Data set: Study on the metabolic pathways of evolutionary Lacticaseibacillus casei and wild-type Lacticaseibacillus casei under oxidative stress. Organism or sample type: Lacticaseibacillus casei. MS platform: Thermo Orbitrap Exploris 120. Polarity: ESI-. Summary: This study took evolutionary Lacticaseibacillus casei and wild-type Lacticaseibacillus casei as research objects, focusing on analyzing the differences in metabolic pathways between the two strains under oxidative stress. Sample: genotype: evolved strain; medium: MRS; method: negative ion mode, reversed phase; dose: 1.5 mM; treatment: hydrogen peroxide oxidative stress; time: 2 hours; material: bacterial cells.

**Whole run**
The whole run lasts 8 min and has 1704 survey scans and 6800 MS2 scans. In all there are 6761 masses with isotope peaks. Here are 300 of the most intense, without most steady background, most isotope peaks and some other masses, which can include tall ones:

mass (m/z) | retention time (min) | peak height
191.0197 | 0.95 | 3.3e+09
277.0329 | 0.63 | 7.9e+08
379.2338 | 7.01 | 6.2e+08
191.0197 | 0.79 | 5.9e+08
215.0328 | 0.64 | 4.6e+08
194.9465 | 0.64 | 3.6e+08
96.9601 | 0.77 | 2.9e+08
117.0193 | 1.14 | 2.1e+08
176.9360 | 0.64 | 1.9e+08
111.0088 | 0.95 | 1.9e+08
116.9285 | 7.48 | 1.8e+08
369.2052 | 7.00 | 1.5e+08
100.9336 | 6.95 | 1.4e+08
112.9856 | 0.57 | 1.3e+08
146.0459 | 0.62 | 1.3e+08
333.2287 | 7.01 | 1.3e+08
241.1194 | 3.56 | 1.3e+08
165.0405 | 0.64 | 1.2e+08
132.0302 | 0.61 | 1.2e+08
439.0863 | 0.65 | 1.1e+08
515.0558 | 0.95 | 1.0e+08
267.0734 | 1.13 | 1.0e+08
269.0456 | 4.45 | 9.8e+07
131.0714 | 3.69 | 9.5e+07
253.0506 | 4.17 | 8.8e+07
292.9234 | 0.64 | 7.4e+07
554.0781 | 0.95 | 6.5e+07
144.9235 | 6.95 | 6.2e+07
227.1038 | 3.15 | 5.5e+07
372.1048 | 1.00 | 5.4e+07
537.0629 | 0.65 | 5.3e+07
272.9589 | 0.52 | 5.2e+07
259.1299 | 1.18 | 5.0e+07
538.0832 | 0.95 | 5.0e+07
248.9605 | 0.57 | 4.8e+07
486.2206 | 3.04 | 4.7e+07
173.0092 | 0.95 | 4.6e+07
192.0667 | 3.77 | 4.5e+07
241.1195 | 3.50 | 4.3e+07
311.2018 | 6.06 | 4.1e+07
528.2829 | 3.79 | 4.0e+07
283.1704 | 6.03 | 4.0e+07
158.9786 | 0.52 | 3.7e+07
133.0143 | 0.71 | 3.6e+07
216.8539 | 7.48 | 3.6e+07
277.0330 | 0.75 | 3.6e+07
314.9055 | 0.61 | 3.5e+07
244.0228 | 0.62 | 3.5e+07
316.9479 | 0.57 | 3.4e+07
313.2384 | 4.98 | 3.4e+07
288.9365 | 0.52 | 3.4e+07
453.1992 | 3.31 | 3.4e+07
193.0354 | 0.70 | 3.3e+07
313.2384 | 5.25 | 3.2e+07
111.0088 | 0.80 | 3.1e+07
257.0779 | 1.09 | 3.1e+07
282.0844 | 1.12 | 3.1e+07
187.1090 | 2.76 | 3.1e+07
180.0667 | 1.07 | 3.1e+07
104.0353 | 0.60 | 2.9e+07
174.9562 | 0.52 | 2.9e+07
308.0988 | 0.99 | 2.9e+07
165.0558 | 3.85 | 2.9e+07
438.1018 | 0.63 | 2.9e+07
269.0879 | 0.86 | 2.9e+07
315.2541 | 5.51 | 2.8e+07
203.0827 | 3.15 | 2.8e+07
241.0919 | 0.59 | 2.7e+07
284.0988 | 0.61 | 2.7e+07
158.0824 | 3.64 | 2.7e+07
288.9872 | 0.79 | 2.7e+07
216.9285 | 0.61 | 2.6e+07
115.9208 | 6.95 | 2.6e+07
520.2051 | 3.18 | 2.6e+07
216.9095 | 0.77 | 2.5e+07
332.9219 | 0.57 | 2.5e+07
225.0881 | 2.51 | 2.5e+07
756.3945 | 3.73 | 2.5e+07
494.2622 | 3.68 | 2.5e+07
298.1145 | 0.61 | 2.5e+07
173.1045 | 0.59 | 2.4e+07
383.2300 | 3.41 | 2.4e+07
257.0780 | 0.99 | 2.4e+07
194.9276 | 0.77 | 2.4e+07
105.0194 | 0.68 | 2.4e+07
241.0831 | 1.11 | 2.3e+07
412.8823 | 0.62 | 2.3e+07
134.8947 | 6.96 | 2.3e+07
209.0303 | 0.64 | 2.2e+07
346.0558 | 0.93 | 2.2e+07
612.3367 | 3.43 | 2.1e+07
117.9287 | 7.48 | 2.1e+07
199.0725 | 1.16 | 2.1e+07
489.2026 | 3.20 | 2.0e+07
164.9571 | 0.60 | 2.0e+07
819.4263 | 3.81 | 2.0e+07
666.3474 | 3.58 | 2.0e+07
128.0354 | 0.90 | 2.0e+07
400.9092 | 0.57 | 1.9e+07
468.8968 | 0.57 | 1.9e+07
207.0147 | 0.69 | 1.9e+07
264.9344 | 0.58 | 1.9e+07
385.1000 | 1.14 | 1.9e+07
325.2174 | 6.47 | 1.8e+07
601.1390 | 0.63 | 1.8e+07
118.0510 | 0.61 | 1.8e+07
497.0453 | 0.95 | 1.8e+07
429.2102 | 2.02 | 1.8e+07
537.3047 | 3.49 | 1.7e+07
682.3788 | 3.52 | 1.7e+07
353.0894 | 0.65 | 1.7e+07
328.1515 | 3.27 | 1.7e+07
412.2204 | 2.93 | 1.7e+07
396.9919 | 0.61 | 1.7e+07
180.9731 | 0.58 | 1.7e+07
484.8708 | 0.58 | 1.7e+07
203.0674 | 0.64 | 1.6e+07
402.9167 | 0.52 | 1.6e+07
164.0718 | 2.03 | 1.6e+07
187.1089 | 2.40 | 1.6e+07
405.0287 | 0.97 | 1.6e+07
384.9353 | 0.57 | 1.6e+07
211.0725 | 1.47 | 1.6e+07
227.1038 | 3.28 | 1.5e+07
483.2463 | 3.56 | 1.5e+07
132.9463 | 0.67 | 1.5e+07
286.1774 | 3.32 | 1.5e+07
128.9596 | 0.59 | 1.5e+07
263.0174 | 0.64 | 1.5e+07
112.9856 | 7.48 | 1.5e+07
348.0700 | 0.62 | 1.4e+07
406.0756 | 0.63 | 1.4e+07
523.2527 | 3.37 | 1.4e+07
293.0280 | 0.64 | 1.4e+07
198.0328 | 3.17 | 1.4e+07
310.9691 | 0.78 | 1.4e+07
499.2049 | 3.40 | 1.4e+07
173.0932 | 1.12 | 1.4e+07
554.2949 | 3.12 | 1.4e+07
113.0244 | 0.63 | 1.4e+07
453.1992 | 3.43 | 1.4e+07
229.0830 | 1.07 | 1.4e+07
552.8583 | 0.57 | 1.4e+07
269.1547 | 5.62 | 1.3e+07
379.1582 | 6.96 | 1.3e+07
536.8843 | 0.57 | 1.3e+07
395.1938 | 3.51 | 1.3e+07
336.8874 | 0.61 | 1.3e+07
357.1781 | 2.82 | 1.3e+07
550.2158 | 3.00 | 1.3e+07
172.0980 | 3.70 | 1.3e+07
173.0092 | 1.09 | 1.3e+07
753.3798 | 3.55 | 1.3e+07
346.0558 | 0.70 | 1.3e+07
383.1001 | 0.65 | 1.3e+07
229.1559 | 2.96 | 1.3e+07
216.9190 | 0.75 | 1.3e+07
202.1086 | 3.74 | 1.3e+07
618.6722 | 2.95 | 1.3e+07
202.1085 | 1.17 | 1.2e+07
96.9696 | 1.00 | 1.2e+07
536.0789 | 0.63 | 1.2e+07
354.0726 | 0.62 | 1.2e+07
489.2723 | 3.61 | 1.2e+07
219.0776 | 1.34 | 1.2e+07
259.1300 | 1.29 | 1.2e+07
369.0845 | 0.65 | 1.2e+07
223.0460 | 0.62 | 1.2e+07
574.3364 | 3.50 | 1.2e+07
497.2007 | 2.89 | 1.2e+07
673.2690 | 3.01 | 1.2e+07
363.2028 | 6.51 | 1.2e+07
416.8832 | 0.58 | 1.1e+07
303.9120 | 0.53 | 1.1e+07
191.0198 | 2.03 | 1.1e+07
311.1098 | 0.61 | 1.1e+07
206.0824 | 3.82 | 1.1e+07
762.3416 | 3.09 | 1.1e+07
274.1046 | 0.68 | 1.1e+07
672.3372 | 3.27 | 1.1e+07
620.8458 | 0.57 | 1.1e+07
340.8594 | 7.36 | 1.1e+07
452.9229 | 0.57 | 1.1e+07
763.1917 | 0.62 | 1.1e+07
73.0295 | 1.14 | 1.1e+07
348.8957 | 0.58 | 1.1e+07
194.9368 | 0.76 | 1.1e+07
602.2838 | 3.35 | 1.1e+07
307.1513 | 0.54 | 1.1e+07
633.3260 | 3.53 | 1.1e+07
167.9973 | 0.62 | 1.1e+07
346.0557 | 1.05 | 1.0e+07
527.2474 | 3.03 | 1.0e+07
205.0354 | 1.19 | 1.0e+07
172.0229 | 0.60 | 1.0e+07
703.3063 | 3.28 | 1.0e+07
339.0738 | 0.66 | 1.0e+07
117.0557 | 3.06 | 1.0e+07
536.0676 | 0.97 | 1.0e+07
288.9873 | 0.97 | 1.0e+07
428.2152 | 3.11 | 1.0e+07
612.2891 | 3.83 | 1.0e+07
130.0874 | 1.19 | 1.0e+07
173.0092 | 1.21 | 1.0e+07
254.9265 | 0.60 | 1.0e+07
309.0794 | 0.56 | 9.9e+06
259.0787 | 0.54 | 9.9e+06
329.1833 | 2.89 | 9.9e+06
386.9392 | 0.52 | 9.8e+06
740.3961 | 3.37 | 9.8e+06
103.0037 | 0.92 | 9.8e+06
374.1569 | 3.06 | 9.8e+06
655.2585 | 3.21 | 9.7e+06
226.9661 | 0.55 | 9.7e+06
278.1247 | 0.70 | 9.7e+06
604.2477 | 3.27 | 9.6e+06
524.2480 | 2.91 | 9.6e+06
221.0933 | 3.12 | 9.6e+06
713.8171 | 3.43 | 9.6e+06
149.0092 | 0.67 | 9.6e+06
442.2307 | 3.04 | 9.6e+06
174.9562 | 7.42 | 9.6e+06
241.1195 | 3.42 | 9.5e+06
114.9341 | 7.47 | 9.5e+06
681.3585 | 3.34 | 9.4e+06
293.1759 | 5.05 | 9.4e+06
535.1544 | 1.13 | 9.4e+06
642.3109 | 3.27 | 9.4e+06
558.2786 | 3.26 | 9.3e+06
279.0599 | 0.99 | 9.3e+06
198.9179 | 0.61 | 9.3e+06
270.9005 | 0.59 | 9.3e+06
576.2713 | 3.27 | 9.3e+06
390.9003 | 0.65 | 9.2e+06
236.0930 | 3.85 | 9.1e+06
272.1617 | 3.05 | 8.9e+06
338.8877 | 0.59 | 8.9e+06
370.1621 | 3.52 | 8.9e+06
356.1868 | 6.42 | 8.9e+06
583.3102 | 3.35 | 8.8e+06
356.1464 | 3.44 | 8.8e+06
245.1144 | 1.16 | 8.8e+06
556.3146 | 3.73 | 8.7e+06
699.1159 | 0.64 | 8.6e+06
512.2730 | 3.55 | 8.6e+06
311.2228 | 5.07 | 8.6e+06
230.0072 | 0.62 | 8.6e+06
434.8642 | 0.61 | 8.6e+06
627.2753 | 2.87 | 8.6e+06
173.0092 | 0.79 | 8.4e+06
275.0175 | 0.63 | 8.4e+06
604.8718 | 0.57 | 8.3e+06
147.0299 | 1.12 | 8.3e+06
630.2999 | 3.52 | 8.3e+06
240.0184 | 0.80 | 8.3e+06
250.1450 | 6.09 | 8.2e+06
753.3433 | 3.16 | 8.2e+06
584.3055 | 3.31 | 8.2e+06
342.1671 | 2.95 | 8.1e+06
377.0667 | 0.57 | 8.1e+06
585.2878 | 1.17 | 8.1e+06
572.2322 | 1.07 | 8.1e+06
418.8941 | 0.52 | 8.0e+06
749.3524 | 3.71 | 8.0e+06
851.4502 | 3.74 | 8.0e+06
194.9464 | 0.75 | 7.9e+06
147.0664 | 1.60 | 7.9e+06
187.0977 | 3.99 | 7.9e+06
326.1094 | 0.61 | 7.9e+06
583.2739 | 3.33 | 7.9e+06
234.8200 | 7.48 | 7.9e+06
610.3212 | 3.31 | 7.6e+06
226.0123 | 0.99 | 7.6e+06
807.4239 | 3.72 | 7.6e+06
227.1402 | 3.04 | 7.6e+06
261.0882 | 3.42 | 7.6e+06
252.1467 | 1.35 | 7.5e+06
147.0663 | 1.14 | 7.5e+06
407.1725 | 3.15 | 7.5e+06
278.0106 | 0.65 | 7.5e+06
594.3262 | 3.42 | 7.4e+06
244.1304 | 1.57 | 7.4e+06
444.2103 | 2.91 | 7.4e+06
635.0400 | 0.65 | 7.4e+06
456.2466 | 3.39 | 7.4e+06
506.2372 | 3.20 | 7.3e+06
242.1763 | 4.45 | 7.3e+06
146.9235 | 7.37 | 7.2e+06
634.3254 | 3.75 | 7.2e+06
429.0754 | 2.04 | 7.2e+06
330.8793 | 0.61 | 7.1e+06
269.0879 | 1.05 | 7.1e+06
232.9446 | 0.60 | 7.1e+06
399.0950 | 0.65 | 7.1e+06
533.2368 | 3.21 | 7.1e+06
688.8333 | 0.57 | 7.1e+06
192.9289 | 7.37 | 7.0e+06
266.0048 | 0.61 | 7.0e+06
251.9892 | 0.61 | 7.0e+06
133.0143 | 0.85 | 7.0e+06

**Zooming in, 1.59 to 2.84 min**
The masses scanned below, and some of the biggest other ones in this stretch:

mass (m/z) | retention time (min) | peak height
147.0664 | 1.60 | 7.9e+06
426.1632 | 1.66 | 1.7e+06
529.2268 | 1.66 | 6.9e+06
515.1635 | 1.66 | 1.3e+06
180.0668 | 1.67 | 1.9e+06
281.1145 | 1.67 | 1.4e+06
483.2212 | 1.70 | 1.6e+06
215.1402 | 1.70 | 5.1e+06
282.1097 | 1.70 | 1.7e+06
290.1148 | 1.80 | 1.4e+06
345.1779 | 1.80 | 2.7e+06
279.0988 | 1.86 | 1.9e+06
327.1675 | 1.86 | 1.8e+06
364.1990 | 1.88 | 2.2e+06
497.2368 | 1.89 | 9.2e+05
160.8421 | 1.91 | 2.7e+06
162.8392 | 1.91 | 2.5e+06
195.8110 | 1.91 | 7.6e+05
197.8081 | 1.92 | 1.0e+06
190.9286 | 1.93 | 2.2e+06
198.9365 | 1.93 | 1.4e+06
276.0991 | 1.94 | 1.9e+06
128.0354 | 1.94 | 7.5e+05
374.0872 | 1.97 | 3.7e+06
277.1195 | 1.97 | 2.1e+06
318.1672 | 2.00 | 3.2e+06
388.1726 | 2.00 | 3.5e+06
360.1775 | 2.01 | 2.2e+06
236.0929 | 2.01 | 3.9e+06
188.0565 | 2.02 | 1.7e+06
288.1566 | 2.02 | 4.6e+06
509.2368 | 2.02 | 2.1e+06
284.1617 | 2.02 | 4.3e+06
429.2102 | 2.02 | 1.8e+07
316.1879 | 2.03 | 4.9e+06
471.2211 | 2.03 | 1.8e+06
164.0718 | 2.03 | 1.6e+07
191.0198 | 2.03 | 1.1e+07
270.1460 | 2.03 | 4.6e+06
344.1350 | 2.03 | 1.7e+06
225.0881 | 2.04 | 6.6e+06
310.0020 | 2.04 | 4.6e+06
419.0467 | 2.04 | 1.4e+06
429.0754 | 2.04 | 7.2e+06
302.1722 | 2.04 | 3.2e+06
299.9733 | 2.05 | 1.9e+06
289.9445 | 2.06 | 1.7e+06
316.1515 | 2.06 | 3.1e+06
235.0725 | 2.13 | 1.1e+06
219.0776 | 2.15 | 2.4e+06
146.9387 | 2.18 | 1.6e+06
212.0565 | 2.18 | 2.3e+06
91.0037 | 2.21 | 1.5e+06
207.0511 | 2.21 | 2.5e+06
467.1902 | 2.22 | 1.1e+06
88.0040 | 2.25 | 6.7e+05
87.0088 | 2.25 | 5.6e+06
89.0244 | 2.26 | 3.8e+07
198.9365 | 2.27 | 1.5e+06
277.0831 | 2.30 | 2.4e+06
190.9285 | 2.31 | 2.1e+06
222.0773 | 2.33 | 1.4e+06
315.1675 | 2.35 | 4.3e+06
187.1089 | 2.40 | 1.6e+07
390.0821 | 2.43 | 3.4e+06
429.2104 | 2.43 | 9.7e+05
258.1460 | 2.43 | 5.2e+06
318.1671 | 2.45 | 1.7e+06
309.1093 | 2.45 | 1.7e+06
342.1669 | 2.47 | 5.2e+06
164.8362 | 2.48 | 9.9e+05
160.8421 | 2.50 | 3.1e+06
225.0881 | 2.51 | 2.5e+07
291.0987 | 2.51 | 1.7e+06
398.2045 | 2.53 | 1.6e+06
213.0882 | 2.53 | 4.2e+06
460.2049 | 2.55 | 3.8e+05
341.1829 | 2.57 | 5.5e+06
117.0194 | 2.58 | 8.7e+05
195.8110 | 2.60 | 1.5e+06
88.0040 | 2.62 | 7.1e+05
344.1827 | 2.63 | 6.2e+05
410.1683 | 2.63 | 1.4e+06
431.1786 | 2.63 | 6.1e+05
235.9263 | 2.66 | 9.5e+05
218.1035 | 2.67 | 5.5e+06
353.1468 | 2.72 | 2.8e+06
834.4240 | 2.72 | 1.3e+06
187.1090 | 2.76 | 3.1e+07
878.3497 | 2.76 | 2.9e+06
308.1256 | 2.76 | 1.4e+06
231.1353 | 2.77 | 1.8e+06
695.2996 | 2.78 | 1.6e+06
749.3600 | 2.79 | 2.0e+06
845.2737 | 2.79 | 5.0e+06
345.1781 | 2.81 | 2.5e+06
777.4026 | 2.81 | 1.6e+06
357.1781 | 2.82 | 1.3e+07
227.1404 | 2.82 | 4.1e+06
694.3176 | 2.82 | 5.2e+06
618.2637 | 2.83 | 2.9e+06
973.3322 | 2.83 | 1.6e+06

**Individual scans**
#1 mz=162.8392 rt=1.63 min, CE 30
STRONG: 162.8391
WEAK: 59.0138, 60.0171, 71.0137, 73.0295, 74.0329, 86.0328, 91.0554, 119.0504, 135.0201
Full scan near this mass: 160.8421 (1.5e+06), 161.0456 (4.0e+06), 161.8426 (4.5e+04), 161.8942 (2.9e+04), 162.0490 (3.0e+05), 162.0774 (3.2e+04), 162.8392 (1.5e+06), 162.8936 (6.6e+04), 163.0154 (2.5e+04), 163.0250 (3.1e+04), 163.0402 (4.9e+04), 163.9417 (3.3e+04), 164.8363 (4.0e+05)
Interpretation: Not annotated.

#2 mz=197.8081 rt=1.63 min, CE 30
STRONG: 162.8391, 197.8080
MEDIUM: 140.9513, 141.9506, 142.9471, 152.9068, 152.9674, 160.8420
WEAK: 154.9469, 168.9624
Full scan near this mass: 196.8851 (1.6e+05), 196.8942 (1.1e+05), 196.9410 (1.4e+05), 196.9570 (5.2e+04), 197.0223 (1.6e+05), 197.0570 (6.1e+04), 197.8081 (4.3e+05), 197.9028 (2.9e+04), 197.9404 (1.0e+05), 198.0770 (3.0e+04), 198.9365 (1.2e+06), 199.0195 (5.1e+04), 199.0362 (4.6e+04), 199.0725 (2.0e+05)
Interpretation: Reads as inorganic or metal-containing ion. (p = 0.80)

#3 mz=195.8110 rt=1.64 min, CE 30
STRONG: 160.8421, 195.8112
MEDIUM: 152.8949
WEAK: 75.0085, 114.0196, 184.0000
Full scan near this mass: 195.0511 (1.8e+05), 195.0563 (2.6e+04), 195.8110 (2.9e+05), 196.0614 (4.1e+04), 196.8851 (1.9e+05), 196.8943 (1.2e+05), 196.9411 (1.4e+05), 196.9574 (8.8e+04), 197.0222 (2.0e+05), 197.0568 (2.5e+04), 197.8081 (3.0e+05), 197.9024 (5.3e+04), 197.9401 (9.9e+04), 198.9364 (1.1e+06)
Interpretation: Reads as inorganic or metal-containing ion. (p = 0.65)

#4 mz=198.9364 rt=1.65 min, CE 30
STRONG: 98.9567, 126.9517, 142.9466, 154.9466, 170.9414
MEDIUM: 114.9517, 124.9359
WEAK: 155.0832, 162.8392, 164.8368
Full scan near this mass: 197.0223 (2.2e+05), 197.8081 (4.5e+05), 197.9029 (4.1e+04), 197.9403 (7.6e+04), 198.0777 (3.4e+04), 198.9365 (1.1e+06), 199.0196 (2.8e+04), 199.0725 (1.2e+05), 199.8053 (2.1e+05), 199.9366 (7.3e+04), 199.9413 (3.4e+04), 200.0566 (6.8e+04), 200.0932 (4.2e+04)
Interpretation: Reads as inorganic or metal-containing ion. (p = 0.80)

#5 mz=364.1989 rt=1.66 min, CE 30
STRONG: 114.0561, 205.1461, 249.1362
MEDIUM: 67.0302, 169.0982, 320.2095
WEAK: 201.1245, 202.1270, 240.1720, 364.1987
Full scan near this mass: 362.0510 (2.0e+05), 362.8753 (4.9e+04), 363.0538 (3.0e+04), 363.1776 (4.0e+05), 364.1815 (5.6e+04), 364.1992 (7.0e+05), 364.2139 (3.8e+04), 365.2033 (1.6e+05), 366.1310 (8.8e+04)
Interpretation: Composition C17H26N5O4-; not identified further. (p = 1.00).
Assigned peaks:
  67.0302 C3H3N2-
  114.0561 C5H8NO2-
  169.0982 C8H13N2O2-
  201.1245 C9H17N2O3-
  205.1461 C11H17N4-
  240.1720 C12H22N3O2-
  249.1362 C12H17N4O2-
  320.2095 C16H26N5O2- (CO2 lost)
  364.1987 precursor

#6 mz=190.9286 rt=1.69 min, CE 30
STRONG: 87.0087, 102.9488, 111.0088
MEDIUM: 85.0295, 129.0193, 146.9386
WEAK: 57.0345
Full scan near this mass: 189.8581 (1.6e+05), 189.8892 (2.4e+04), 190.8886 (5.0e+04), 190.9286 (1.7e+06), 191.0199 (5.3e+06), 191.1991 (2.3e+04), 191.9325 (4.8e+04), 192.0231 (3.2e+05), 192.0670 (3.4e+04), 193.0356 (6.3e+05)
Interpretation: Reads as inorganic or metal-containing ion. (p = 0.80) The spectrum may be mixed.

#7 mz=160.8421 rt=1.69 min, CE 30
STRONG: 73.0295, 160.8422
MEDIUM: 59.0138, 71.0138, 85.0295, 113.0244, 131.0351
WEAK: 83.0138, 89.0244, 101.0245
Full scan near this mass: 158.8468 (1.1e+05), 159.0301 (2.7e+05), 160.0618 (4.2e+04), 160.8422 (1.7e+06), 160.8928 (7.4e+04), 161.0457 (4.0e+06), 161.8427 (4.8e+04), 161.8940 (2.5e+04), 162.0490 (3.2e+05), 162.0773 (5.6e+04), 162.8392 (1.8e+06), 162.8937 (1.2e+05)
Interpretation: Unknown. The spectrum may be mixed.

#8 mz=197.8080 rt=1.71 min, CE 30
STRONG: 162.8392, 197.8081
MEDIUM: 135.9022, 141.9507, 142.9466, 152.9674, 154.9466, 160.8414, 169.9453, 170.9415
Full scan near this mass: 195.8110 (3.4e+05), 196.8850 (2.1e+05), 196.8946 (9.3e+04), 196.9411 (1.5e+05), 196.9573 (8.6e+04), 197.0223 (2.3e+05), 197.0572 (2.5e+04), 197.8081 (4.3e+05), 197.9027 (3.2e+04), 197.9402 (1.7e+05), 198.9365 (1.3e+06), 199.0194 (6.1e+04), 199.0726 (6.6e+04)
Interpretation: Reads as inorganic or metal-containing ion. (p = 0.65) The spectrum may be mixed.

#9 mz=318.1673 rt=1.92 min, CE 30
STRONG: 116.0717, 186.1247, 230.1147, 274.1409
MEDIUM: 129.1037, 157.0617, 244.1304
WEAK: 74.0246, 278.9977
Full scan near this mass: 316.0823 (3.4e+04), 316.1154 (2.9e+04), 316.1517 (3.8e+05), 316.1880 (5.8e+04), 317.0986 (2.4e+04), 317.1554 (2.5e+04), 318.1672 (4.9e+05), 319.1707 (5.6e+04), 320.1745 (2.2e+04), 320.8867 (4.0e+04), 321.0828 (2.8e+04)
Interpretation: Composition C13H24N3O6-; not identified further. (p = 1.00). Class: Polypeptides.
Assigned peaks:
  74.0246 C2H4NO2-
  116.0717 C5H10NO2-
  129.1037 C6H13N2O-
  157.0617 C6H9N2O3-
  186.1247 C8H16N3O2-
  230.1147 C9H16N3O4- (C4H8O2 lost)
  244.1304 C10H18N3O4- (C3H6O2 lost)
  274.1409 C11H20N3O5- (C2H4O lost)

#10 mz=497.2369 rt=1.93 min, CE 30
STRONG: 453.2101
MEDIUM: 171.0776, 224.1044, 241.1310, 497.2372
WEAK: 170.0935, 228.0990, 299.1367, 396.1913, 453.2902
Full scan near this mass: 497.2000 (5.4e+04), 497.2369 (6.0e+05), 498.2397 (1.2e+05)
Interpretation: Ion C21H33N6O8-, likely [M-H]- of C21H34N6O8; structure open. (p = 0.99). Class: Polypeptides.
Assigned peaks:
  170.0935 C7H12N3O2-
  171.0776 C7H11N2O3-
  224.1044 C10H14N3O3-
  228.0990 C9H14N3O4-
  241.1310 C10H17N4O3-
  299.1367 C12H19N4O5-
  453.2101 C19H29N6O7- (C2H4O lost)
  497.2372 precursor

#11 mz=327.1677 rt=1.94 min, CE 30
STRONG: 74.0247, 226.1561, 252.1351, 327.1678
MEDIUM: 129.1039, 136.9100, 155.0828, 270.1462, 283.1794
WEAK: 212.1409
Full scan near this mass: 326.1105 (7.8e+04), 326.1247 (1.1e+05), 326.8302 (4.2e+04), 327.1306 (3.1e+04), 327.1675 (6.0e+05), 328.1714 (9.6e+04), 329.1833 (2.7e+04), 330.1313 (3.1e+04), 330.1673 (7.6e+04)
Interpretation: Ion C14H23N4O5-, likely [M-H]- of C14H24N4O5; structure open. (p = 0.99). Class: Polypeptides.
Chance of each structure for C14H24N4O5 [M-H]-:
  CC(C)C(NC(=O)C1CCCN1C(=O)CN)C(=O)NCC(=O)O (in silico), p=0.19
  none of these, p=0.81
Assigned peaks:
  74.0247 C2H4NO2-
  129.1039 C6H13N2O-
  155.0828 C7H11N2O2-
  212.1409 C10H18N3O2-
  226.1561 C11H20N3O2-
  252.1351 C12H18N3O3- (C2H5NO2 lost)
  270.1462 C12H20N3O4- (C2H3NO lost)
  327.1678 precursor

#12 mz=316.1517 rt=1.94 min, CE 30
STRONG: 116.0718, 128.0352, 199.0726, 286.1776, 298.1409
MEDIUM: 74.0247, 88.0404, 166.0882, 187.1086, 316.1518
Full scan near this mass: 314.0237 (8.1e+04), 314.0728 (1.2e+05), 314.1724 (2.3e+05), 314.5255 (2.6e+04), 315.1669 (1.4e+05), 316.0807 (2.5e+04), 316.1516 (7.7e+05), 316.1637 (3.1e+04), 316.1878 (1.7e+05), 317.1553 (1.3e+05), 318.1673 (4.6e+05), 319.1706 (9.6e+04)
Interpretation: Composition C13H22N3O6-; not identified further. (p = 1.00).
Assigned peaks:
  74.0247 C2H4NO2-
  88.0404 C3H6NO2-
  116.0718 C5H10NO2-
  128.0352 C5H6NO3-
  166.0882 C9H12NO2-
  187.1086 C8H15N2O3-
  199.0726 C8H11N2O4-
  298.1409 C13H20N3O5- (H2O lost)
  316.1518 precursor

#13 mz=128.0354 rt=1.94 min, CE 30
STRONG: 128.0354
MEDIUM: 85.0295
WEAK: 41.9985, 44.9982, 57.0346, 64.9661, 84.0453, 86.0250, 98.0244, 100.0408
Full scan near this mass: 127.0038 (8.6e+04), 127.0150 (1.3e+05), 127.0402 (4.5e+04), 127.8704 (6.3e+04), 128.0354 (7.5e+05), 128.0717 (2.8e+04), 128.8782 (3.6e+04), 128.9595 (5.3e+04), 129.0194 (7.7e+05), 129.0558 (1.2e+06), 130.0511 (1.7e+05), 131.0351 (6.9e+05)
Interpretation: Composition C5H6NO3-; not identified further. May be an in-source fragment. (p = 1.00).
Assigned peaks:
  41.9985 CNO- (C4H6O2 lost)
  44.9982 CHO2- (C4H5NO lost)
  57.0346 C3H5O- (C2HNO2 lost)
  84.0453 C4H6NO- (CO2 lost)
  85.0295 C4H5O2- (HNCO lost)
  86.0250 C3H4NO2- (C2H2O lost)
  98.0244 C4H4NO2- (CH2O lost)
  100.0408 C4H6NO2- (CO lost)
  128.0354 precursor

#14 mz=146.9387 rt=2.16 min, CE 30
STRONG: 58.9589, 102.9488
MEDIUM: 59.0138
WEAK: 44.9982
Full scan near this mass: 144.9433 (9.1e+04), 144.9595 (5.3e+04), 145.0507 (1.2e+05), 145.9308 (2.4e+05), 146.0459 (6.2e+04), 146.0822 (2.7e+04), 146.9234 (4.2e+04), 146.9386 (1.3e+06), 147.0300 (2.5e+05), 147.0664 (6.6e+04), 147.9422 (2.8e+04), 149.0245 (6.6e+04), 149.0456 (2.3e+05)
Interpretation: Probably not a sample metabolite as such: iron adduct ion, FeC2H3O4-. (p = 0.97)

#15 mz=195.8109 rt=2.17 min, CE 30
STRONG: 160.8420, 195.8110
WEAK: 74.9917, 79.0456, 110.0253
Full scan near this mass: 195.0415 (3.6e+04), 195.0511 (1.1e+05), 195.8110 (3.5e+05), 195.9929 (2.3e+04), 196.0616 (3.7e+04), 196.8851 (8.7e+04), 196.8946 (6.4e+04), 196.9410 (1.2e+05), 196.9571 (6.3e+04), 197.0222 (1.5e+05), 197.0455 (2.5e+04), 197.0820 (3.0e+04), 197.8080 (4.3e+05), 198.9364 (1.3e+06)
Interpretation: Reads as inorganic or metal-containing ion. (p = 0.65)

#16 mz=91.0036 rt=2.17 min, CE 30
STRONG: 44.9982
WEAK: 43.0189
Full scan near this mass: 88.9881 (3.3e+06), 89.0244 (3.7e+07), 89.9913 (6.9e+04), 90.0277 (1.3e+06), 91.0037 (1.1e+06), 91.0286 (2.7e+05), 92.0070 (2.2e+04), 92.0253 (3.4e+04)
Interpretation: Composition C2H3O4-; not identified further. This scan alone may not settle the call. (p = 0.95).
Assigned peaks:
  44.9982 CHO2- (CH2O2 lost)

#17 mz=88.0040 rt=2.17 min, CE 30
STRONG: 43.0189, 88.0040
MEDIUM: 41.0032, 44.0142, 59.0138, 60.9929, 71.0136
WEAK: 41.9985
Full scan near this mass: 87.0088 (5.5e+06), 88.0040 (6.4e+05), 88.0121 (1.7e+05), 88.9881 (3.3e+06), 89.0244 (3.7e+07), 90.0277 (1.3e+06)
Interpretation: Losses from the precursor: HCN to 60.9929, CO2 to 44.0142. Low-mass fragments fit 41.0032 C2HO-.

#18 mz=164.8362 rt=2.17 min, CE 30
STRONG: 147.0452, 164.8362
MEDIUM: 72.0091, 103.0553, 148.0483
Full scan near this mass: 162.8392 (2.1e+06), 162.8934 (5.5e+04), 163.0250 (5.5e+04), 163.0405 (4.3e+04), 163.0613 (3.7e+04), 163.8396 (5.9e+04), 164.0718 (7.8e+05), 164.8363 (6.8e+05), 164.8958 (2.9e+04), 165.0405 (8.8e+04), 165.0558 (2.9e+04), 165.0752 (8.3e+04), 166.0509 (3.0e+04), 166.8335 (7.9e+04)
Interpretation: Not annotated. The spectrum may be mixed.

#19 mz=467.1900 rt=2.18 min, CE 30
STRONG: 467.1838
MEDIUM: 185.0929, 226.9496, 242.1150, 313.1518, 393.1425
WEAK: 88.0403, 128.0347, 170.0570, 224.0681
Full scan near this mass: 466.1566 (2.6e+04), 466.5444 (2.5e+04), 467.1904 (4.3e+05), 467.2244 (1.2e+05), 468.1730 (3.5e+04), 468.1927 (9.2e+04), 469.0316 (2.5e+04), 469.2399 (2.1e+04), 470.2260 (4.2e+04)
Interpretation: Formula candidates: C19H27N6O8- 0.52. If right, neutral C19H28N6O8, [M-H]-. Assuming C19H27N6O8-: peaks explained: 393.1425 C17H21N4O7-, 313.1518 C13H21N4O5-, 242.1150 C10H16N3O4-, 224.0681 C9H10N3O4-, 185.0929 C8H13N2O3-, 170.0570 C6H8N3O3-, 128.0347 C5H6NO3-, 88.0403 C3H6NO2-.

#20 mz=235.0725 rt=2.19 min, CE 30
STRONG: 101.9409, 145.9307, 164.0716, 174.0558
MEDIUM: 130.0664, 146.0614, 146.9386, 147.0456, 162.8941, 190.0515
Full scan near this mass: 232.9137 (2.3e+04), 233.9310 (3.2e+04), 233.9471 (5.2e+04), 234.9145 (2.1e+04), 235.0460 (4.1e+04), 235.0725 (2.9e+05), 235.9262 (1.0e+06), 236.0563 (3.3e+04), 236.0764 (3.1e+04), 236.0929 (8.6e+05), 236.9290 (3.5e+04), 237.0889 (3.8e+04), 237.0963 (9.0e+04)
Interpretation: Composition C11H11N2O4-; not identified further. Some main peaks are unassigned, so the spectrum may be mixed.

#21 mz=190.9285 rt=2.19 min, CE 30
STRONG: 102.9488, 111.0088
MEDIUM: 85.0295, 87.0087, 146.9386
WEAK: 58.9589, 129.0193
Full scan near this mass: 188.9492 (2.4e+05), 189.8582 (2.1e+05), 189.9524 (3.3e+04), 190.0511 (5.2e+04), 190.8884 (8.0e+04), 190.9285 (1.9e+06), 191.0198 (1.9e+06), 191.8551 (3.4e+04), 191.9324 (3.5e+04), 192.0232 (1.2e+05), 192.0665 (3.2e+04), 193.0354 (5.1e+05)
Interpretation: Reads as inorganic or metal-containing ion. (p = 0.80) The spectrum may be mixed.

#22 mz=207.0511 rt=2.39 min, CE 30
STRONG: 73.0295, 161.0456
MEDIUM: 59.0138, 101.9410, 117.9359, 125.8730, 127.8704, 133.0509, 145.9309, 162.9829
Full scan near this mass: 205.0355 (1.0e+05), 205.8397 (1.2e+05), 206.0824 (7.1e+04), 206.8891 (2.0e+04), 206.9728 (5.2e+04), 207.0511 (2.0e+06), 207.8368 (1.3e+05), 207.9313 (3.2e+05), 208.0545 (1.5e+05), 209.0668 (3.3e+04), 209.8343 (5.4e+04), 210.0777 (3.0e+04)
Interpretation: Composition C7H11O7-; not identified further. (p = 1.00).
Assigned peaks:
  59.0138 C2H3O2-
  73.0295 C3H5O2-
  133.0509 C5H9O4- (C2H2O3 lost)
  161.0456 C6H9O5- (CH2O2 lost)

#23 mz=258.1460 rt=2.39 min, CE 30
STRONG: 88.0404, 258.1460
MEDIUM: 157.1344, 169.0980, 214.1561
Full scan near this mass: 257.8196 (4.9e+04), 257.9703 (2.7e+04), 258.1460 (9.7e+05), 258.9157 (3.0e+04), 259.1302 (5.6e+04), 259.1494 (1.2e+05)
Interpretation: Composition C11H20N3O4-; not identified further. (p = 1.00).
Assigned peaks:
  88.0404 C3H6NO2-
  157.1344 C8H17N2O-
  169.0980 C8H13N2O2- (C3H7NO2 lost)
  214.1561 C10H20N3O2- (CO2 lost)
  258.1460 precursor

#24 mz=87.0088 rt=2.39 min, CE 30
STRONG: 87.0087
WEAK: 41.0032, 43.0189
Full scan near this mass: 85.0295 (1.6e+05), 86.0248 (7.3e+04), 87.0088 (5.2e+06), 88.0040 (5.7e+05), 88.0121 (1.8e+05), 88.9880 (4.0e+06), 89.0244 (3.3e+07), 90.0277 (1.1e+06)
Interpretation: Composition C3H3O3-; not identified further. (p = 1.00).
Assigned peaks:
  41.0032 C2HO- (CH2O2 lost)
  43.0189 C2H3O- (CO2 lost)
  87.0087 precursor

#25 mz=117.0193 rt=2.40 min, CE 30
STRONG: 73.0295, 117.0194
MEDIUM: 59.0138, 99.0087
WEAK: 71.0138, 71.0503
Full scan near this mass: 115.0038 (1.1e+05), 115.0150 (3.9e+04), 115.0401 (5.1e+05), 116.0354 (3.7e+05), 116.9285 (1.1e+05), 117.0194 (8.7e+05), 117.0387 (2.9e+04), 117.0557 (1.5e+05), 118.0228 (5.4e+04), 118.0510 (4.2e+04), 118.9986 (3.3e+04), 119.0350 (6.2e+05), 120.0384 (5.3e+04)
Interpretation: Composition C4H5O4-; not identified further. (p = 1.00).
Assigned peaks:
  59.0138 C2H3O2- (C2H2O2 lost)
  71.0138 C3H3O2- (CH2O2 lost)
  73.0295 C3H5O2- (CO2 lost)
  99.0087 C4H3O3- (H2O lost)
  117.0194 precursor

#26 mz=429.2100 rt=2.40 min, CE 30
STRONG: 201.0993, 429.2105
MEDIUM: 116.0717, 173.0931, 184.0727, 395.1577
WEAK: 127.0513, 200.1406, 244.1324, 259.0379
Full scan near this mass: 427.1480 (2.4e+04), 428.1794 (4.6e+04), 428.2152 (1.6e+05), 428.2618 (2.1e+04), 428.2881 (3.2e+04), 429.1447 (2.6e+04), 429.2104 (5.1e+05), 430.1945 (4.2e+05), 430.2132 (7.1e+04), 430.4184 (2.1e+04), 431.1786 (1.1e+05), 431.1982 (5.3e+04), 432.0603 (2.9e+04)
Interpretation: Ion C17H29N6O7-, likely [M-H]- of C17H30N6O7; structure open. (p = 0.95).
Assigned peaks:
  116.0717 C5H10NO2-
  127.0513 C5H7N2O2-
  173.0931 C7H13N2O3-
  184.0727 C7H10N3O3-
  200.1406 C9H18N3O2-
  201.0993 C7H13N4O3-
  429.2105 precursor

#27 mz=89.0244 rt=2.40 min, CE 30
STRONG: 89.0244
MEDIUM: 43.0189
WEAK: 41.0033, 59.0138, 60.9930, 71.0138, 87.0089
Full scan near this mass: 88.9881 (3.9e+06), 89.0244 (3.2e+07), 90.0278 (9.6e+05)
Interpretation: Composition C3H5O3-; not identified further. May be an in-source fragment. (p = 1.00).
Assigned peaks:
  41.0033 C2HO- (CH4O2 lost)
  43.0189 C2H3O- (CH2O2 lost)
  59.0138 C2H3O2- (CH2O lost)
  60.9930 CHO3- (C2H4 lost)
  71.0138 C3H3O2- (H2O lost)
  89.0244 precursor

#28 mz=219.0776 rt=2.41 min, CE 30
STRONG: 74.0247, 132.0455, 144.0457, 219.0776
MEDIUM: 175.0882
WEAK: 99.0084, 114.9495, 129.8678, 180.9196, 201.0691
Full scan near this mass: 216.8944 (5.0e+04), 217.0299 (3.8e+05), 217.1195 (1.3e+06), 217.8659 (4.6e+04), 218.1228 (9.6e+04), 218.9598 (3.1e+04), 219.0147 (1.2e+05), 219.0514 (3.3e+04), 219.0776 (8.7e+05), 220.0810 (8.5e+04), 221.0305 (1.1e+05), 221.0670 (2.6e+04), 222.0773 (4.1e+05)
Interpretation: Composition C11H11N2O3-; not identified further. (p = 1.00). Class: Indoles and derivatives.
Assigned peaks:
  74.0247 C2H4NO2-
  99.0084 C4H3O3-
  132.0455 C8H6NO- (C3H5NO2 lost)
  144.0457 C9H6NO- (C2H5NO2 lost)
  175.0882 C10H11N2O- (CO2 lost)
  219.0776 precursor

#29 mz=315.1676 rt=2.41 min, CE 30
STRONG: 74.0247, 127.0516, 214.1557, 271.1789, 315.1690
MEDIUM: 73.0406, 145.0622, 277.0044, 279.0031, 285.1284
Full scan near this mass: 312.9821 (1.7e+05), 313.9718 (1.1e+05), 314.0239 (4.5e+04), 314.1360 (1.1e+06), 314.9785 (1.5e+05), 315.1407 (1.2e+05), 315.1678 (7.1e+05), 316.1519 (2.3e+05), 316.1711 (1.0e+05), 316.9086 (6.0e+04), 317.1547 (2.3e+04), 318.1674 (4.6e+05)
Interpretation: Ion C13H23N4O5-, likely [M-H]- of C13H24N4O5; structure open. (p = 0.97). Class: Polypeptides.
Assigned peaks:
  73.0406 C2H5N2O-
  74.0247 C2H4NO2-
  127.0516 C5H7N2O2-
  145.0622 C5H9N2O3-
  214.1557 C10H20N3O2-
  315.1690 precursor

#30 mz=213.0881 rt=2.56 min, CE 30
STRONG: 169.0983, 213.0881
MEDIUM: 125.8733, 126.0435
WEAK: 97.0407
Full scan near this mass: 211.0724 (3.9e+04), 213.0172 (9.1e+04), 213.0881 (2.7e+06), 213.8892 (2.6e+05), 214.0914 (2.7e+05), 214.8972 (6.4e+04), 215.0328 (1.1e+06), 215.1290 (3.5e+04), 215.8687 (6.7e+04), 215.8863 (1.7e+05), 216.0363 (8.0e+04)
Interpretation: Composition C9H13N2O4-; not identified further. (p = 1.00).
Assigned peaks:
  97.0407 C4H5N2O-
  169.0983 C8H13N2O2- (CO2 lost)
  213.0881 precursor

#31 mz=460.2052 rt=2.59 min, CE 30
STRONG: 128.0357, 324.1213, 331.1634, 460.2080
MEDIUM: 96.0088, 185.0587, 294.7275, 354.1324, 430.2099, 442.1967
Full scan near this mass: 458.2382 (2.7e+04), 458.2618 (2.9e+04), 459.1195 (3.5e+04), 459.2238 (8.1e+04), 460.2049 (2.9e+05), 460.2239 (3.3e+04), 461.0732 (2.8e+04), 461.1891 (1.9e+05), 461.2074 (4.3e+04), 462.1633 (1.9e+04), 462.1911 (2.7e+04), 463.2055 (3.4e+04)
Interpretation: Composition C18H30N5O9-; not identified further. (p = 1.00). Class: Polypeptides.
Assigned peaks:
  96.0088 C4H2NO2-
  128.0357 C5H6NO3-
  185.0587 C10H7N3O-•
  331.1634 C15H25NO7-•
  460.2080 precursor

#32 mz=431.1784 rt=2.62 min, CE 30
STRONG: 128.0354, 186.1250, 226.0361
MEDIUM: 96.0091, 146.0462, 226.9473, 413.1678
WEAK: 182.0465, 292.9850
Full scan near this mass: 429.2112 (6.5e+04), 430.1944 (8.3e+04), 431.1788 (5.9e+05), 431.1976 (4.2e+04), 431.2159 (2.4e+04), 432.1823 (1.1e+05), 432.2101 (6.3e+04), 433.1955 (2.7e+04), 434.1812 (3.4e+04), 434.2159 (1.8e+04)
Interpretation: Composition C17H27N4O9-; not identified further. (p = 1.00). Class: Polypeptides.
Assigned peaks:
  96.0091 C4H2NO2-
  128.0354 C5H6NO3-
  146.0462 C5H8NO4-
  182.0465 C8H8NO4-
  186.1250 C8H16N3O2-
  226.0361 C9H8NO6-
  413.1678 C17H25N4O8- (H2O lost)

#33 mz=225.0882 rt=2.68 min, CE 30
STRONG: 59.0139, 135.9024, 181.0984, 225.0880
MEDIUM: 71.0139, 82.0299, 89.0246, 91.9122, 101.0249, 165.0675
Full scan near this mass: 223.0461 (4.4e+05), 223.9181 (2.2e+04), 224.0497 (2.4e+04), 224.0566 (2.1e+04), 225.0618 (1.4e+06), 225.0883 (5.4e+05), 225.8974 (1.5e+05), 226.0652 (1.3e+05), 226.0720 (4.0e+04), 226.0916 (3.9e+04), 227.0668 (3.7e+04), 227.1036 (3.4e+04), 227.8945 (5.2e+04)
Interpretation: Composition C10H13N2O4-; not identified further. (p = 1.00). Class: Carboxylic acids and derivatives.
Assigned peaks:
  59.0139 C2H3O2-
  71.0139 C3H3O2-
  82.0299 C4H4NO-
  89.0246 C3H5O3-
  101.0249 C4H5O3-
  165.0675 C8H9N2O2- (C2H4O2 lost)
  181.0984 C9H13N2O2- (CO2 lost)
  225.0880 precursor

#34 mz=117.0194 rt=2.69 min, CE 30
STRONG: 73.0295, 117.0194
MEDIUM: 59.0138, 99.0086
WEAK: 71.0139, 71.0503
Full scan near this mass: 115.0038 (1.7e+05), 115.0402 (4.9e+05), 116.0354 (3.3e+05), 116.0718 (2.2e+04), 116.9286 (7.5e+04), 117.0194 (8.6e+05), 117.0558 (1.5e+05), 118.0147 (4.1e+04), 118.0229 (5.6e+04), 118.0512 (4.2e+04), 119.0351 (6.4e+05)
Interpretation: Composition C4H5O4-; not identified further. (p = 1.00).
Assigned peaks:
  59.0138 C2H3O2- (C2H2O2 lost)
  71.0139 C3H3O2- (CH2O2 lost)
  73.0295 C3H5O2- (CO2 lost)
  99.0086 C4H3O3- (H2O lost)
  117.0194 precursor

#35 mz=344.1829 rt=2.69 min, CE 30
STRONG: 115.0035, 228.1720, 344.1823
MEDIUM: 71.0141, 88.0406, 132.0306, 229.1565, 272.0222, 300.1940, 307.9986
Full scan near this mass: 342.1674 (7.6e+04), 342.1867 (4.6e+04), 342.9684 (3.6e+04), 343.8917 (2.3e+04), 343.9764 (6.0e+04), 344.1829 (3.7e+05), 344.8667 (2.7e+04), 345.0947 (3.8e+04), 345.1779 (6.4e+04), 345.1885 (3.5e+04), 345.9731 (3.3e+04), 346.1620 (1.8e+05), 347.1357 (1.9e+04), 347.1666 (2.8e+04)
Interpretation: Ion C15H26N3O6-, likely [M-H]- of C15H27N3O6; structure open. (p = 1.00).
Chance of each structure for C15H27N3O6 [M-H]-:
  Ile-Val-Asp, CCC(C)C(N)C(=O)NC(C(=O)NC(CC(=O)O)C(=O)O)C(C)C, p=0.06
  Leu-Val-Asp, CC(C)CC(N)C(=O)NC(C(=O)NC(CC(=O)O)C(=O)O)C(C)C, p=0.04
  Val-Ile-Asp, CCC(C)C(NC(=O)C(N)C(C)C)C(=O)NC(CC(=O)O)C(=O)O, p=0.03
  none of these, p=0.87
Assigned peaks:
  71.0141 C3H3O2-
  88.0406 C3H6NO2-
  115.0035 C4H3O4-
  132.0306 C4H6NO4-
  228.1720 C11H22N3O2-
  229.1565 C11H21N2O3-
  344.1823 precursor

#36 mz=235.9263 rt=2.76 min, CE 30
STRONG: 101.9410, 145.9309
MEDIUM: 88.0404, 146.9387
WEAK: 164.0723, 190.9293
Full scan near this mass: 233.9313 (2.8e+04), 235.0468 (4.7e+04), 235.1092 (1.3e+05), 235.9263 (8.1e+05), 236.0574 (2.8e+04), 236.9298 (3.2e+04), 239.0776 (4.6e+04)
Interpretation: Reads as inorganic or metal-containing ion. (p = 0.80)

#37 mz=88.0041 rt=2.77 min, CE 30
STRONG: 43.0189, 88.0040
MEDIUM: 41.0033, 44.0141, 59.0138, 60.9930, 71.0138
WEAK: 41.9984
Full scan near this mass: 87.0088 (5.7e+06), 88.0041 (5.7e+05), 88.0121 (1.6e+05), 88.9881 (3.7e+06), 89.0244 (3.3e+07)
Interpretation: Losses from the precursor: HCN to 60.9930, CO2 to 44.0141. Low-mass fragments fit 41.0033 C2HO-.

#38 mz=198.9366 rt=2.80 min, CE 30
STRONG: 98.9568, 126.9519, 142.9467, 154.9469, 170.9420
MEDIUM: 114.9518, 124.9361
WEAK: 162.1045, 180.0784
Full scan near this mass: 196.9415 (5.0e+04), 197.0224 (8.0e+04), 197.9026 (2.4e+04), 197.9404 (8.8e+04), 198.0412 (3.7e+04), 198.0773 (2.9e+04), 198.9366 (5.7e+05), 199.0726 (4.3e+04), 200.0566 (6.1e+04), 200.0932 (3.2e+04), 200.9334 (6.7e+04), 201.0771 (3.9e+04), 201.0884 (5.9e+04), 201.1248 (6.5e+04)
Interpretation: Reads as inorganic or metal-containing ion. (p = 0.80)

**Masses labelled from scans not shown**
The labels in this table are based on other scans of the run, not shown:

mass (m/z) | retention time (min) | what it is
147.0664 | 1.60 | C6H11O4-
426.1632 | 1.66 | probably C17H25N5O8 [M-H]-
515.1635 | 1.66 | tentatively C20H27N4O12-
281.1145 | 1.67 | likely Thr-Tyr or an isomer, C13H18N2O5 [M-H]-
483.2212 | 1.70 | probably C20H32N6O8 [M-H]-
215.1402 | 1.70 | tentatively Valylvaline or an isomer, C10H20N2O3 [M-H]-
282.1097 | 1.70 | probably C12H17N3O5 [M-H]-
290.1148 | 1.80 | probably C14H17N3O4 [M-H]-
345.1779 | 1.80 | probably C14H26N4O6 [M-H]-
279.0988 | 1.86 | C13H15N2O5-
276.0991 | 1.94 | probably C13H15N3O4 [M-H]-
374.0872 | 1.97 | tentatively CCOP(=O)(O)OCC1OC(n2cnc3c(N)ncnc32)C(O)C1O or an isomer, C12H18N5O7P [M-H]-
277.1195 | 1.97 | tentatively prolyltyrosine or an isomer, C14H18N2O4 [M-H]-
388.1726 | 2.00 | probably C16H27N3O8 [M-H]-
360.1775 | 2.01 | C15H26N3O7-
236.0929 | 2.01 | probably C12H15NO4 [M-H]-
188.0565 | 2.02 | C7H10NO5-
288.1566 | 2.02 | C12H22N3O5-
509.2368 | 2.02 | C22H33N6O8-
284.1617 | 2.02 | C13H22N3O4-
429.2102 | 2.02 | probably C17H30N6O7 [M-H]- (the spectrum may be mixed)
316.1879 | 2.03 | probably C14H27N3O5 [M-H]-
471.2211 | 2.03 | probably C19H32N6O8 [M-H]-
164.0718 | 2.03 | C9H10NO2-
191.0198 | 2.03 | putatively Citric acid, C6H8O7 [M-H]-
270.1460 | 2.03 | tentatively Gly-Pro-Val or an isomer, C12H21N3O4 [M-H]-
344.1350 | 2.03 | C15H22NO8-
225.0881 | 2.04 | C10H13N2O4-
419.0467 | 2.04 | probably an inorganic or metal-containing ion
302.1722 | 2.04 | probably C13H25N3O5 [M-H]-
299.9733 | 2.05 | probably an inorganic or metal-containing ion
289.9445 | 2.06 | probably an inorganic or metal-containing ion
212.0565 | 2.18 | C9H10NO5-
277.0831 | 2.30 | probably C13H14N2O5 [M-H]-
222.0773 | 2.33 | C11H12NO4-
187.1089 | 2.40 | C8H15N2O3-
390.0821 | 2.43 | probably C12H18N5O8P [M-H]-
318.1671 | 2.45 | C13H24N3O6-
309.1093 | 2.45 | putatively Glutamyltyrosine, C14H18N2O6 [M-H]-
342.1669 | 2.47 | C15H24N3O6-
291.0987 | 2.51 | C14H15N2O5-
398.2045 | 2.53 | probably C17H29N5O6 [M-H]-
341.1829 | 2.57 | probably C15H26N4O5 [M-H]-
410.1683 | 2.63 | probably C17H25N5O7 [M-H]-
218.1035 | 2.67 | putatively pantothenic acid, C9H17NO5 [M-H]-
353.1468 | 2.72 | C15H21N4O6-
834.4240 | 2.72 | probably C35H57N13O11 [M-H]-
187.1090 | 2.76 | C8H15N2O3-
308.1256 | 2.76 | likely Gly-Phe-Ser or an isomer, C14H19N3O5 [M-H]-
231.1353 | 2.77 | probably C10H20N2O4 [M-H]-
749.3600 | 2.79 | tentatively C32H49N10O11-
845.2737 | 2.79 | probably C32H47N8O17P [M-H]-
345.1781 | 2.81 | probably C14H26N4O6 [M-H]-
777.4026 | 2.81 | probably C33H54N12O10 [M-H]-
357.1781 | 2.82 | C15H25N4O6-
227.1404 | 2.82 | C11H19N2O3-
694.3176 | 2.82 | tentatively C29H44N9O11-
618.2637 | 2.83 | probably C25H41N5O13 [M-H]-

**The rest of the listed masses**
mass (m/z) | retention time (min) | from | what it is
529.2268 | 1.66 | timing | probably [M+HCOO]- of the molecule that gives 483.2212 (C20H32N6O8)
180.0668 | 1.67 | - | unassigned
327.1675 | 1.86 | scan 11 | probably C14H24N4O5 [M-H]-
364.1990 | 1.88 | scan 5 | C17H26N5O4-
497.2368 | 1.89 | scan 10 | probably C21H34N6O8 [M-H]-
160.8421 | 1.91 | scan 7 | unassigned
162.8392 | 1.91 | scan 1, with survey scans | probably an isotope peak of 160.8421
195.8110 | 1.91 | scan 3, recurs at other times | probably an inorganic or metal-containing ion (perhaps background, or a peak's tail)
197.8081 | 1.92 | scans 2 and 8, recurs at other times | probably an inorganic or metal-containing ion (perhaps background, or a peak's tail)
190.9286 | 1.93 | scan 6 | probably an inorganic or metal-containing ion
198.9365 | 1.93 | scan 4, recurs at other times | probably an inorganic or metal-containing ion (perhaps background, or a peak's tail)
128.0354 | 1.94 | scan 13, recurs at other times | C5H6NO3- (perhaps background, or a peak's tail)
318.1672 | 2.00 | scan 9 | C13H24N3O6-
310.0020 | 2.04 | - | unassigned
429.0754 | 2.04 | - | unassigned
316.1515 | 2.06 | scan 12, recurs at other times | C13H22N3O6- (perhaps background, or a peak's tail)
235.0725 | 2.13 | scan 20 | probably C11H11N2O4- (the spectrum may be mixed)
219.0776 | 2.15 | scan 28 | C11H11N2O3-
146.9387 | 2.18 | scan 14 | probably an iron adduct ion
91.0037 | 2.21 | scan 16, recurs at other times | probably C2H3O4- (perhaps background, or a peak's tail)
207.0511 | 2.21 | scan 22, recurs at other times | C7H11O7- (perhaps background, or a peak's tail)
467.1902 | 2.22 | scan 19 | unassigned
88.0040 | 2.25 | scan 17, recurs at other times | unassigned (perhaps background, or a peak's tail)
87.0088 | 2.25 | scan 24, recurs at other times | C3H3O3- (perhaps background, or a peak's tail)
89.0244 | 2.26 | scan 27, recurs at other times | C3H5O3- (perhaps background, or a peak's tail)
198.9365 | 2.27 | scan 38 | probably an inorganic or metal-containing ion
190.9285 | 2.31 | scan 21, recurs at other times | probably an inorganic or metal-containing ion (perhaps background, or a peak's tail)
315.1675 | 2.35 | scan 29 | probably C13H24N4O5 [M-H]-
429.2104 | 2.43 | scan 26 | probably C17H30N6O7 [M-H]-
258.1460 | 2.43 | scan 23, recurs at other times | C11H20N3O4- (perhaps background, or a peak's tail)
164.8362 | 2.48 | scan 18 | unassigned
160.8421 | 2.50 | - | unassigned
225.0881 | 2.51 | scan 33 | C10H13N2O4-
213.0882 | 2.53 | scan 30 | C9H13N2O4-
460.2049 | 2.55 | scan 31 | C18H30N5O9-
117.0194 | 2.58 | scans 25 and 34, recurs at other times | C4H5O4- (perhaps background, or a peak's tail)
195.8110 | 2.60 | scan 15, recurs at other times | probably an inorganic or metal-containing ion (perhaps background, or a peak's tail)
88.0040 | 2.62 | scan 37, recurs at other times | unassigned (perhaps background, or a peak's tail)
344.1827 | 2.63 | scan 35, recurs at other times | probably C15H27N3O6 [M-H]- (perhaps background, or a peak's tail)
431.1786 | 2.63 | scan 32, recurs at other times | C17H27N4O9- (perhaps background, or a peak's tail)
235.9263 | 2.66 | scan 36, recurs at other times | probably an inorganic or metal-containing ion (perhaps background, or a peak's tail)
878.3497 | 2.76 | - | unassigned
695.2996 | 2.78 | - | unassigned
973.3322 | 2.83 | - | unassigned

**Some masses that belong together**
- At 1.70 min, 2 masses probably come from one molecule, C20H32N6O8: 483.2212 [M-H]- and 529.2268 [M+HCOO]-.